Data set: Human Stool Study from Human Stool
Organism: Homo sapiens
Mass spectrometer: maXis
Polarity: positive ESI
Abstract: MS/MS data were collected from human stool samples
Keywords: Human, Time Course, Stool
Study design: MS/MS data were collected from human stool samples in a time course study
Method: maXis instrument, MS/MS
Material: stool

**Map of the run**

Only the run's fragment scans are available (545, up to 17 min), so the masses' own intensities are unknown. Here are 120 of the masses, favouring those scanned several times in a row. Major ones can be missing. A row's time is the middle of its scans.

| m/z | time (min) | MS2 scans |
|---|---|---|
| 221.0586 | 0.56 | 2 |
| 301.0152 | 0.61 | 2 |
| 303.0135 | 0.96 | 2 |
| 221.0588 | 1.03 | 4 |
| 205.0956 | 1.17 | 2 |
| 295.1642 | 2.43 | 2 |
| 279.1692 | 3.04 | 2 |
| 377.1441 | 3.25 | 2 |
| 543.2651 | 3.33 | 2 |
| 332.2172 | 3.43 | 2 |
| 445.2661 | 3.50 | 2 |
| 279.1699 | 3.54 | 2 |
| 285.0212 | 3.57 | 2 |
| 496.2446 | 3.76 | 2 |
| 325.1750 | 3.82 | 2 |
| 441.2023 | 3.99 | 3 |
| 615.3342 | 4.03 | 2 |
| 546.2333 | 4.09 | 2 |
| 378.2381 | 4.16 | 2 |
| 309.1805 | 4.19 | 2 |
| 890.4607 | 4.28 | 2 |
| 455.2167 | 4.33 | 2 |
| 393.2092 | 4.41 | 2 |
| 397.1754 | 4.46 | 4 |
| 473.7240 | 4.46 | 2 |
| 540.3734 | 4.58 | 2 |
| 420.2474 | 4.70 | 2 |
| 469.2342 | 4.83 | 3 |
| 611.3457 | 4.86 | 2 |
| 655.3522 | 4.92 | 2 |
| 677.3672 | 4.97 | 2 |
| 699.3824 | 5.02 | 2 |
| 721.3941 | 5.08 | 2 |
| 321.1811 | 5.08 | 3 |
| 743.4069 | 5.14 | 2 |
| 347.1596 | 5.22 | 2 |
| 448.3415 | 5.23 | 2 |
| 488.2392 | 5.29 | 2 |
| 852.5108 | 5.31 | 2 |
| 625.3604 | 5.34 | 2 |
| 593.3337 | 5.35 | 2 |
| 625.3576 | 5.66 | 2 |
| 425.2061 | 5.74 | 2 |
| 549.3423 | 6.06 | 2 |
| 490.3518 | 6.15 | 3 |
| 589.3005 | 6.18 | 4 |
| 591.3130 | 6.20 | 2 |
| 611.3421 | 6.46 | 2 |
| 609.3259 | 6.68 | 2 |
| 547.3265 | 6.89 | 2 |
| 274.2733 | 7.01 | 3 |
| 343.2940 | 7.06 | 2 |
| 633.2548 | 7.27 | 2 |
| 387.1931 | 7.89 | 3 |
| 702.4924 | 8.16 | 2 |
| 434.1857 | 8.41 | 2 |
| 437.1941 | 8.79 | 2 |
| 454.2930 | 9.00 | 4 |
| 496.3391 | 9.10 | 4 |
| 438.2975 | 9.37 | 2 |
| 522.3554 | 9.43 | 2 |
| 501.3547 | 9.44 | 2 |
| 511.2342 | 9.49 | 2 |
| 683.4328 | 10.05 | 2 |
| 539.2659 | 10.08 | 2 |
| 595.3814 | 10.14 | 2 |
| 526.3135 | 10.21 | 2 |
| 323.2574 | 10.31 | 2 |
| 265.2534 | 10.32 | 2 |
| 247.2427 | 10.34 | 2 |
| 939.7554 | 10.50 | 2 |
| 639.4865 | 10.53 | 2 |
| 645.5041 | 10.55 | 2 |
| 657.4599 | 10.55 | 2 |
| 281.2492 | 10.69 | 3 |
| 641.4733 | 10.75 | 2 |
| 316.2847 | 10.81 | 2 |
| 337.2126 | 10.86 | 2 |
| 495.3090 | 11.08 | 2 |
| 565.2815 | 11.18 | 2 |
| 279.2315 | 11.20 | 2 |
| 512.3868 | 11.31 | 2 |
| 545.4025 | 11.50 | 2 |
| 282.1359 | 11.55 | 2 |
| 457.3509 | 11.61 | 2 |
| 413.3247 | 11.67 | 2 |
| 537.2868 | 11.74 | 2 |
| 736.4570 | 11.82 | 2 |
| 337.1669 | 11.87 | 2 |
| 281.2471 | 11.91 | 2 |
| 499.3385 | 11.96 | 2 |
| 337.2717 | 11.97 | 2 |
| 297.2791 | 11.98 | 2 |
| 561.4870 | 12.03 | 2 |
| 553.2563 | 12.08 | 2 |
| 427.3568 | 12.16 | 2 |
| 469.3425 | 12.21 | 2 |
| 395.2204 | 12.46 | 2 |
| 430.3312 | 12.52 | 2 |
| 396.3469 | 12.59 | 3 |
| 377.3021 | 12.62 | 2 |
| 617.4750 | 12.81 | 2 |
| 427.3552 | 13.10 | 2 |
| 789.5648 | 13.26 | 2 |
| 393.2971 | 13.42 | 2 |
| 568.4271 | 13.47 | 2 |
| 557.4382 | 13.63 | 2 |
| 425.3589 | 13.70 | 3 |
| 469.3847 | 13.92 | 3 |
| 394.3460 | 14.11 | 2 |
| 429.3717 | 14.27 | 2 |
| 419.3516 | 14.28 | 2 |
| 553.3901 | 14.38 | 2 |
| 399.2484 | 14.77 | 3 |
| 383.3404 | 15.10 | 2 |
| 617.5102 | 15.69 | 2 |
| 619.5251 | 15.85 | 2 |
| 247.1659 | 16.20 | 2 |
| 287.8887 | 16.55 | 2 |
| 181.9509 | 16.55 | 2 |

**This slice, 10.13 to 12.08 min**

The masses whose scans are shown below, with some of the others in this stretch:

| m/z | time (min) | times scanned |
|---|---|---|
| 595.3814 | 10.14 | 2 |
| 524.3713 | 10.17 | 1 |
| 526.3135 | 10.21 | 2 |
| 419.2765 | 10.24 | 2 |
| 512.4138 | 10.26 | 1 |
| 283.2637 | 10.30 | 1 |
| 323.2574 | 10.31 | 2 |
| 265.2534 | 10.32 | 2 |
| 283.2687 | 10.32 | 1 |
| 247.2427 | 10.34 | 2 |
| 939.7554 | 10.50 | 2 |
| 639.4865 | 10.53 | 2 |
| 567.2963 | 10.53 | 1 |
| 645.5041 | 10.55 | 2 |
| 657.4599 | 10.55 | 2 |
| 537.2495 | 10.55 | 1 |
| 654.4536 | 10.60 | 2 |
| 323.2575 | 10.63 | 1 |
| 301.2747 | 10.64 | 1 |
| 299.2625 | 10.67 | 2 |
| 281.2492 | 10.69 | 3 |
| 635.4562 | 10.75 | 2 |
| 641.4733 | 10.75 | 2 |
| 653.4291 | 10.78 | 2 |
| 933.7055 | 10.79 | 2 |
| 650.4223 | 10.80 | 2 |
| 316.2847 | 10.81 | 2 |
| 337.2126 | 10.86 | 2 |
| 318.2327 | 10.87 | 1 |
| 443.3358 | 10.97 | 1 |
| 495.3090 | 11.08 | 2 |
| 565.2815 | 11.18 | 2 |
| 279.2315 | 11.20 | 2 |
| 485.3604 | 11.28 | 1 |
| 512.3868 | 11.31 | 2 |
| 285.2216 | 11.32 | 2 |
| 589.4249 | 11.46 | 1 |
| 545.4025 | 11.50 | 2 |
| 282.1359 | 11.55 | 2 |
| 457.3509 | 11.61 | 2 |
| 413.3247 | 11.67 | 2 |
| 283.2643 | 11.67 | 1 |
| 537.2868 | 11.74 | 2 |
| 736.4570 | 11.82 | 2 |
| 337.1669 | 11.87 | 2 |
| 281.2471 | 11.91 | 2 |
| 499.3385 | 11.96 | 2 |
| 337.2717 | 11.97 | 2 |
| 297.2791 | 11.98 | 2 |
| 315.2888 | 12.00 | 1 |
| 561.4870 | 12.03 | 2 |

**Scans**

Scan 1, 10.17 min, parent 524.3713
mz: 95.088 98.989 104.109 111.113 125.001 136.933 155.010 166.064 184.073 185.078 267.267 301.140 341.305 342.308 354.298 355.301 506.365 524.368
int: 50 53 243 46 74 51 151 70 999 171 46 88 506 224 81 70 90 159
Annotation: Composition C26H55NO7P+; not identified further. Confidence 1.00. Likely class: Glycerophospholipids.
Assigned peaks:
- 524.368: precursor
- 506.365: C26H53NO6P+
- 355.301: C25H39O+
- 354.298: C21H40NO3+
- 341.305: C21H41O3+
- 301.140: C11H26O7P+
- 267.267: C18H35O+
- 184.073: C5H15NO4P+
- 155.010: C3H8O5P+
- 125.001: C2H6O4P+
- 104.109: C5H14NO+

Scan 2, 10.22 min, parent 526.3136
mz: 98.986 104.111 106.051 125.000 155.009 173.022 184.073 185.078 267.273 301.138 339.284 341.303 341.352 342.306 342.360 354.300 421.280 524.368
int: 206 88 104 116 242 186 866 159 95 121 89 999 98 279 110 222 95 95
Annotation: A weak lead: LPS 18:0, C24H48NO9P, [M+H]+. Confidence 0.54.
Assigned peaks:
- 354.300: C21H40NO3+
- 341.303: C21H41O3+
- 184.073: C5H15NO4P+
- 155.009: C3H8O5P+
- 125.000: C2H6O4P+
- 106.051: C3H8NO3+
- 98.986: H4O4P+

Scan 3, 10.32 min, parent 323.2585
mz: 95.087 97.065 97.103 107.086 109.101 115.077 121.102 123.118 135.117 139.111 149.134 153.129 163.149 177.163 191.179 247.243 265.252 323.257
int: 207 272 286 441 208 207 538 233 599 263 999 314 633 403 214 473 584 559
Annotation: Tentative composition C20H35O3+. This scan alone may not settle the call. Confidence 0.89.
Assigned peaks:
- 323.257: precursor
- 265.252: C18H33O+
- 247.243: C18H31+
- 191.179: C14H23+
- 177.163: C13H21+
- 163.149: C12H19+
- 153.129: C10H17O+
- 139.111: C9H15O+
- 135.117: C10H15+
- 123.118: C9H15+
- 121.102: C9H13+
- 115.077: C6H11O2+
- 109.101: C8H13+
- 107.086: C8H11+
- 97.103: C7H13+
- 97.065: C6H9O+
- 95.087: C7H11+

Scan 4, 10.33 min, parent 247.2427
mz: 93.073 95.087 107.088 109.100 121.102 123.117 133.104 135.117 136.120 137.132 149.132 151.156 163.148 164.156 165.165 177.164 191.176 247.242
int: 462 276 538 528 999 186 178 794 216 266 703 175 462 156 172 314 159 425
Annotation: Composition C18H31+; not identified further. Confidence 1.00.
Assigned peaks:
- 247.242: precursor
- 177.164: C13H21+
- 165.165: C12H21+
- 163.148: C12H19+
- 149.132: C11H17+
- 137.132: C10H17+
- 135.117: C10H15+
- 123.117: C9H15+
- 121.102: C9H13+
- 109.100: C8H13+
- 95.087: C7H11+

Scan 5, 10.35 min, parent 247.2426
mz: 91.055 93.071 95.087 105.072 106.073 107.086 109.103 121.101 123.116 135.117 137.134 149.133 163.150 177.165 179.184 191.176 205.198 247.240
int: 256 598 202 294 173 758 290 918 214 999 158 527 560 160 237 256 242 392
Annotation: Composition C18H31+; not identified further. Confidence 1.00.
Assigned peaks:
- 247.240: precursor
- 205.198: C15H25+
- 177.165: C13H21+
- 163.150: C12H19+
- 149.133: C11H17+
- 137.134: C10H17+
- 135.117: C10H15+
- 123.116: C9H15+
- 121.101: C9H13+
- 109.103: C8H13+
- 107.086: C8H11+
- 95.087: C7H11+
- 93.071: C7H9+
- 91.055: C7H7+

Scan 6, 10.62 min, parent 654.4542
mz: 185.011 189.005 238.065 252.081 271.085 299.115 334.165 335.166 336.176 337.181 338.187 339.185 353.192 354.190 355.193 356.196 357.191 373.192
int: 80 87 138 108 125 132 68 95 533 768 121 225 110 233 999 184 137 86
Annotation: Tentative formulas, best first: C36H64NO9+, score 0.10. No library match.

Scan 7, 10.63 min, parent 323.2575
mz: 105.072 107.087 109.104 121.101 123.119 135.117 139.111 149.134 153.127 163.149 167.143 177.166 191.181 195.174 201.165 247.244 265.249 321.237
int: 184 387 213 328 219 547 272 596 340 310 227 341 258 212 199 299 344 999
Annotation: Tentative composition C20H35O3+. Confidence 0.86.
Assigned peaks:
- 247.244: C18H31+
- 195.174: C13H23O+
- 191.181: C14H23+
- 177.166: C13H21+
- 167.143: C11H19O+
- 163.149: C12H19+
- 153.127: C10H17O+
- 149.134: C11H17+
- 139.111: C9H15O+
- 135.117: C10H15+
- 123.119: C9H15+
- 121.101: C9H13+
- 107.087: C8H11+

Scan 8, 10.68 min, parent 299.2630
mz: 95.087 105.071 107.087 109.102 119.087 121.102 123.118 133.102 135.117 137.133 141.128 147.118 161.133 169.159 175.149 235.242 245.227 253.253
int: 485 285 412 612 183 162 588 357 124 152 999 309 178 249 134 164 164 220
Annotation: Fragments with one fitting formula: 95.087 C7H11+. Formula: undetermined. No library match.

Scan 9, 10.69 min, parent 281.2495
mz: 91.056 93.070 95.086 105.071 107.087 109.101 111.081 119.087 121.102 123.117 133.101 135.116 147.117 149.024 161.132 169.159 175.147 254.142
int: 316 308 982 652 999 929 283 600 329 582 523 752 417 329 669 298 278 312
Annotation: Tentative composition C18H33O2+. Confidence 0.76.
Assigned peaks:
- 169.159: C11H21O+
- 147.117: C11H15+
- 135.116: C10H15+
- 133.101: C10H13+
- 123.117: C9H15+
- 121.102: C9H13+
- 119.087: C9H11+
- 111.081: C7H11O+
- 109.101: C8H13+
- 107.087: C8H11+
- 105.071: C8H9+
- 95.086: C7H11+
- 93.070: C7H9+
- 91.056: C7H7+

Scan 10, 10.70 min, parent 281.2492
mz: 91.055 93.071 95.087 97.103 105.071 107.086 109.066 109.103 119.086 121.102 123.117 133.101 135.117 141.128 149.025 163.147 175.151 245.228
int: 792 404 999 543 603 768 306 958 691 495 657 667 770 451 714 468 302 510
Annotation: Tentative composition C18H33O2+. Confidence 0.76.
Assigned peaks:
- 245.228: C18H29+
- 163.147: C12H19+
- 141.128: C9H17O+
- 135.117: C10H15+
- 133.101: C10H13+
- 123.117: C9H15+
- 121.102: C9H13+
- 119.086: C9H11+
- 109.103: C8H13+
- 109.066: C7H9O+
- 107.086: C8H11+
- 105.071: C8H9+
- 97.103: C7H13+
- 95.087: C7H11+
- 93.071: C7H9+
- 91.055: C7H7+

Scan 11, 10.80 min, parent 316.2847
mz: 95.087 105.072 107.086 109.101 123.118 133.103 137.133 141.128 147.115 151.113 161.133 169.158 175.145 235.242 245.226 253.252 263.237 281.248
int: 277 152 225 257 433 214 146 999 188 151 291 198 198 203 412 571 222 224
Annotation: C18H38NO3+; most likely C18H34O3 as [M+NH4]+. No structure assigned. Confidence 0.96. Likely class: Fatty Acyls.
Structure candidates for C18H34O3 [M+NH4]+, most likely first:
- 10-Oxooctadecanoic acid, CCCCCCCCC(=O)CCCCCCCCC(=O)O (0.48)
- 9-Oxooctadecanoic acid, CCCCCCCCCC(=O)CCCCCCCC(=O)O (0.03)
- not listed (0.49)
Assigned peaks:
- 281.248: C18H33O2+
- 263.237: C18H31O+
- 253.252: C17H33O+
- 245.226: C18H29+
- 235.242: C17H31+
- 169.158: C11H21O+
- 161.133: C12H17+
- 151.113: C10H15O+
- 147.115: C11H15+
- 141.128: C9H17O+
- 137.133: C10H17+
- 133.103: C10H13+
- 123.118: C9H15+
- 109.101: C8H13+
- 107.086: C8H11+
- 95.087: C7H11+

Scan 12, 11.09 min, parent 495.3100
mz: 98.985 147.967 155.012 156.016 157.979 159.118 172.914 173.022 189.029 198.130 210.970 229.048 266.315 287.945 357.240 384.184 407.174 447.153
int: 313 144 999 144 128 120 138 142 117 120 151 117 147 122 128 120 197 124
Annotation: Tentative composition C24H48O8P+. This scan alone may not settle the call. Much of the strong signal is not assigned to this ion.

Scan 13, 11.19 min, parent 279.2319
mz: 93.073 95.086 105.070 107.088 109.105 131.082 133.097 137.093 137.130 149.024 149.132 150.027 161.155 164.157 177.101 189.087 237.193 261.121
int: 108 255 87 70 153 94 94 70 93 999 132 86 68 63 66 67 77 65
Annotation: Composition C18H31O2+; not identified further. This scan alone may not settle the call. Much of the strong signal is not assigned to this ion.

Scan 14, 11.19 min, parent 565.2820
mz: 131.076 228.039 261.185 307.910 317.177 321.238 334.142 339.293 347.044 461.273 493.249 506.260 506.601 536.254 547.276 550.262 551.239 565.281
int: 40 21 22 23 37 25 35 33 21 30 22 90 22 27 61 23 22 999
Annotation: Mass differences fit H2O to 547.276. Formula: undetermined. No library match.

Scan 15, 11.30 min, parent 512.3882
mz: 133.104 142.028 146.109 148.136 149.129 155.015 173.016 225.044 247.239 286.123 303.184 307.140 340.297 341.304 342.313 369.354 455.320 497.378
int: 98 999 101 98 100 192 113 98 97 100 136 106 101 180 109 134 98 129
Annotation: Tentative composition C29H55NO4P+. This scan alone may not settle the call. Confidence 0.79.
Assigned peaks:
- 369.354: C27H45+
- 286.123: C13H21NO4P+
- 247.239: C18H31+

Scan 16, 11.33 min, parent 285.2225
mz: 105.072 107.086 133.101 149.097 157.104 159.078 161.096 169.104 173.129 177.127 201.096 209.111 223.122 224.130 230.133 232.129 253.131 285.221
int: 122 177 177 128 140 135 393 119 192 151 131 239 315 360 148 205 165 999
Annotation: Tentative composition C20H29O+. Much of the strong signal is not assigned to this ion.

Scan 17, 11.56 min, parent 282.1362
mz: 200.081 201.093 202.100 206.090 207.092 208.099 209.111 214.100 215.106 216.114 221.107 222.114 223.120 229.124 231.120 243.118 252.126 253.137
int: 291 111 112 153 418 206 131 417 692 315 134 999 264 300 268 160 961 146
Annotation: Mass differences fit CH2O to 252.126, C2H4O2 to 222.114. Formula: undetermined. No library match.

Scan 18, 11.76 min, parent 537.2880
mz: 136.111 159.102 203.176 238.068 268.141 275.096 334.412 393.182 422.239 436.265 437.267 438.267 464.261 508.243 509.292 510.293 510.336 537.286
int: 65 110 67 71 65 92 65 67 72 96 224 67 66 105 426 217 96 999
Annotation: Mass differences fit CO to 509.292. Formula: undetermined. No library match.

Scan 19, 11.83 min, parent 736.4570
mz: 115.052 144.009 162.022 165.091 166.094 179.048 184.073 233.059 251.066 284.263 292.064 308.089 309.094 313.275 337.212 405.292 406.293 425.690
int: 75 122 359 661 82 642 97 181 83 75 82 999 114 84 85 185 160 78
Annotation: C39H66N3O8S+; most likely C39H65N3O8S as [M+H]+. No structure assigned. This scan alone may not settle the call. Confidence 0.84.
Assigned peaks:
- 313.275: C19H37O3+
- 292.064: C14H14NO4S+
- 165.091: C10H13O2+
- 162.022: C5H8NO3S+

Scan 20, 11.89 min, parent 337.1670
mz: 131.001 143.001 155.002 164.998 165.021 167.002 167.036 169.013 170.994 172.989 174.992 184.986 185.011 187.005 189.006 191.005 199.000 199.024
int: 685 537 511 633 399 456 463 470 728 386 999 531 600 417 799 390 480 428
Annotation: Likely metal adduct ion. Confidence 0.71.

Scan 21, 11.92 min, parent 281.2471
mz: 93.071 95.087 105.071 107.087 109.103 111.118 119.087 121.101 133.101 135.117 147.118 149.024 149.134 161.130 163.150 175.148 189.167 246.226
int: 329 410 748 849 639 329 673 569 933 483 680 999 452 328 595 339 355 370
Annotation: Composition C18H33O2+; not identified further. Confidence 1.00.
Assigned peaks:
- 149.134: C11H17+
- 147.118: C11H15+
- 135.117: C10H15+
- 133.101: C10H13+
- 121.101: C9H13+
- 119.087: C9H11+
- 111.118: C8H15+
- 109.103: C8H13+
- 107.087: C8H11+
- 105.071: C8H9+
- 95.087: C7H11+
- 93.071: C7H9+

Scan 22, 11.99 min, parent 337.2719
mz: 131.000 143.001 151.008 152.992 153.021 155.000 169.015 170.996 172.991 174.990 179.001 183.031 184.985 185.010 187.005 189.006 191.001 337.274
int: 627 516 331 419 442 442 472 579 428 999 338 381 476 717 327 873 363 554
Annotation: Composition C19H38NaO3+; not identified further. This ion alone may not settle the call. Much of the strong signal is not assigned to this ion.

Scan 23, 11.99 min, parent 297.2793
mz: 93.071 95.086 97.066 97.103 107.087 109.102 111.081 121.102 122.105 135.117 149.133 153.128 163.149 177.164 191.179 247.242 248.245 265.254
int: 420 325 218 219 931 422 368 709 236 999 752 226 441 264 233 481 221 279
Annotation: A weak lead: FA 18:1 methyl ester, C19H36O2, [M+H]+. Confidence 0.56.
Assigned peaks:
- 265.254: C18H33O+
- 247.242: C18H31+
- 163.149: C12H19+
- 153.128: C10H17O+
- 149.133: C11H17+
- 135.117: C10H15+
- 121.102: C9H13+
- 111.081: C7H11O+
- 109.102: C8H13+
- 107.087: C8H11+
- 97.103: C7H13+
- 97.066: C6H9O+
- 95.086: C7H11+
- 93.071: C7H9+

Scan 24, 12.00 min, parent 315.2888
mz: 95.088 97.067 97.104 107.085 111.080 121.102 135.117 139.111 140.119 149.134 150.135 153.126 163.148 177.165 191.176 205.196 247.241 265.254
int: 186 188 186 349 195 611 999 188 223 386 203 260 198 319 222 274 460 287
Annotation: C19H39O3+; most likely C19H38O3 as [M+H]+. No structure assigned. Confidence 0.93. Likely class: Fatty Acyls.
Assigned peaks:
- 265.254: C18H33O+
- 247.241: C18H31+
- 163.148: C12H19+
- 153.126: C10H17O+
- 149.134: C11H17+
- 139.111: C9H15O+
- 135.117: C10H15+
- 121.102: C9H13+
- 111.080: C7H11O+
- 107.085: C8H11+

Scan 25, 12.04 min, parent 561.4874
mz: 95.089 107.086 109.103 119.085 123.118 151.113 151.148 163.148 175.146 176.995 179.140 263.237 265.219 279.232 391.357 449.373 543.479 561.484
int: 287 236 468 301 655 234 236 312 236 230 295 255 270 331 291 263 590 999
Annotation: Tentative composition C36H65O4+. Confidence 0.80.
Assigned peaks:
- 561.484: precursor
- 543.479: C36H63O3+
- 391.357: C26H47O2+
- 279.232: C18H31O2+
- 265.219: C17H29O2+
- 263.237: C18H31O+
- 175.146: C13H19+
- 163.148: C12H19+
- 151.148: C11H19+
- 151.113: C10H15O+
- 123.118: C9H15+
- 119.085: C9H11+
- 109.103: C8H13+
- 107.086: C8H11+

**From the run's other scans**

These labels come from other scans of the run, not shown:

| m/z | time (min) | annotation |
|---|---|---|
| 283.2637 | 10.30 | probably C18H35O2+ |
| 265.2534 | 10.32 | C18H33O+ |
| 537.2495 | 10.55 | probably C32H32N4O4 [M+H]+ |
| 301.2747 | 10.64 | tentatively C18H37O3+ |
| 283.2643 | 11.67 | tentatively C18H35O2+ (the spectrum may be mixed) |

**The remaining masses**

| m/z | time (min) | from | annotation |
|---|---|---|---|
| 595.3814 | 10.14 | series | likely an ethoxylated polymer, one of a series 44.026 Da apart in neutral mass |
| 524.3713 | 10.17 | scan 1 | C26H55NO7P+ |
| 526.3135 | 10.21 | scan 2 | tentatively LPS 18:0, C24H48NO9P [M+H]+ |
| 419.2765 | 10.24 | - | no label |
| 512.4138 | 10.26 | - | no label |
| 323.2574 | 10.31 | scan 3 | tentatively C20H35O3+ |
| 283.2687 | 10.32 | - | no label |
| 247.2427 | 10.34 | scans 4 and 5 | C18H31+ |
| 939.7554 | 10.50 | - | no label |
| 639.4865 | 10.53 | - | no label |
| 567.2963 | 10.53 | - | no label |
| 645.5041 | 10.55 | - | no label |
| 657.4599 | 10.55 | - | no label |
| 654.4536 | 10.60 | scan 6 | no label |
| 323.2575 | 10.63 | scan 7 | tentatively C20H35O3+ |
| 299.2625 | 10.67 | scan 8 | no label |
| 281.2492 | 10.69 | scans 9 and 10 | tentatively C18H33O2+ |
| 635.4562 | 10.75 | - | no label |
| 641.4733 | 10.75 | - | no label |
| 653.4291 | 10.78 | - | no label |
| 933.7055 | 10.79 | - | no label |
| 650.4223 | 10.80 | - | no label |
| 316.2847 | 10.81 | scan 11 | probably C18H34O3 [M+NH4]+ |
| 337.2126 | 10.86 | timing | probably [M+K]+ of the molecule that gives 316.2847 (C18H34O3) |
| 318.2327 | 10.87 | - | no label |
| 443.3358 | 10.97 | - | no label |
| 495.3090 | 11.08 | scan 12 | tentatively C24H48O8P+ (the spectrum may be mixed) |
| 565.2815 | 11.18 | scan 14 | no label |
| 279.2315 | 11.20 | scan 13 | probably C18H31O2+ (the spectrum may be mixed) |
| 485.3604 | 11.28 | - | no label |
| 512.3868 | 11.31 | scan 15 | tentatively C29H55NO4P+ |
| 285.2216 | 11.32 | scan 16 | tentatively C20H29O+ (the spectrum may be mixed) |
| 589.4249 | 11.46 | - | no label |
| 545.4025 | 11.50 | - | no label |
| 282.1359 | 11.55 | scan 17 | no label |
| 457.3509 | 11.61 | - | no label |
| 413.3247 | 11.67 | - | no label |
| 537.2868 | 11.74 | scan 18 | no label |
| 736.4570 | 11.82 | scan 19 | probably C39H65N3O8S [M+H]+ |
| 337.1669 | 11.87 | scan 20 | probably a metal adduct ion |
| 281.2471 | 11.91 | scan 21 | C18H33O2+ |
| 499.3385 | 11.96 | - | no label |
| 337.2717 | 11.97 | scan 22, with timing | probably [M+Na]+ of the molecule that gives 315.2888 (C19H38O3) |
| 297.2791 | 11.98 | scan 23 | tentatively FA 18:1 methyl ester, C19H36O2 [M+H]+ |
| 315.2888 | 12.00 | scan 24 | probably C19H38O3 [M+H]+ |
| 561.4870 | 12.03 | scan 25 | tentatively C36H65O4+ |

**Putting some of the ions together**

- At 10.81 min, 2 masses probably come from one molecule, C18H34O3: 316.2847 [M+NH4]+ and 337.2126 [M+K]+.
- At 12.00 min, 2 masses probably come from one molecule, C19H38O3: 315.2888 [M+H]+ and 337.2717 [M+Na]+.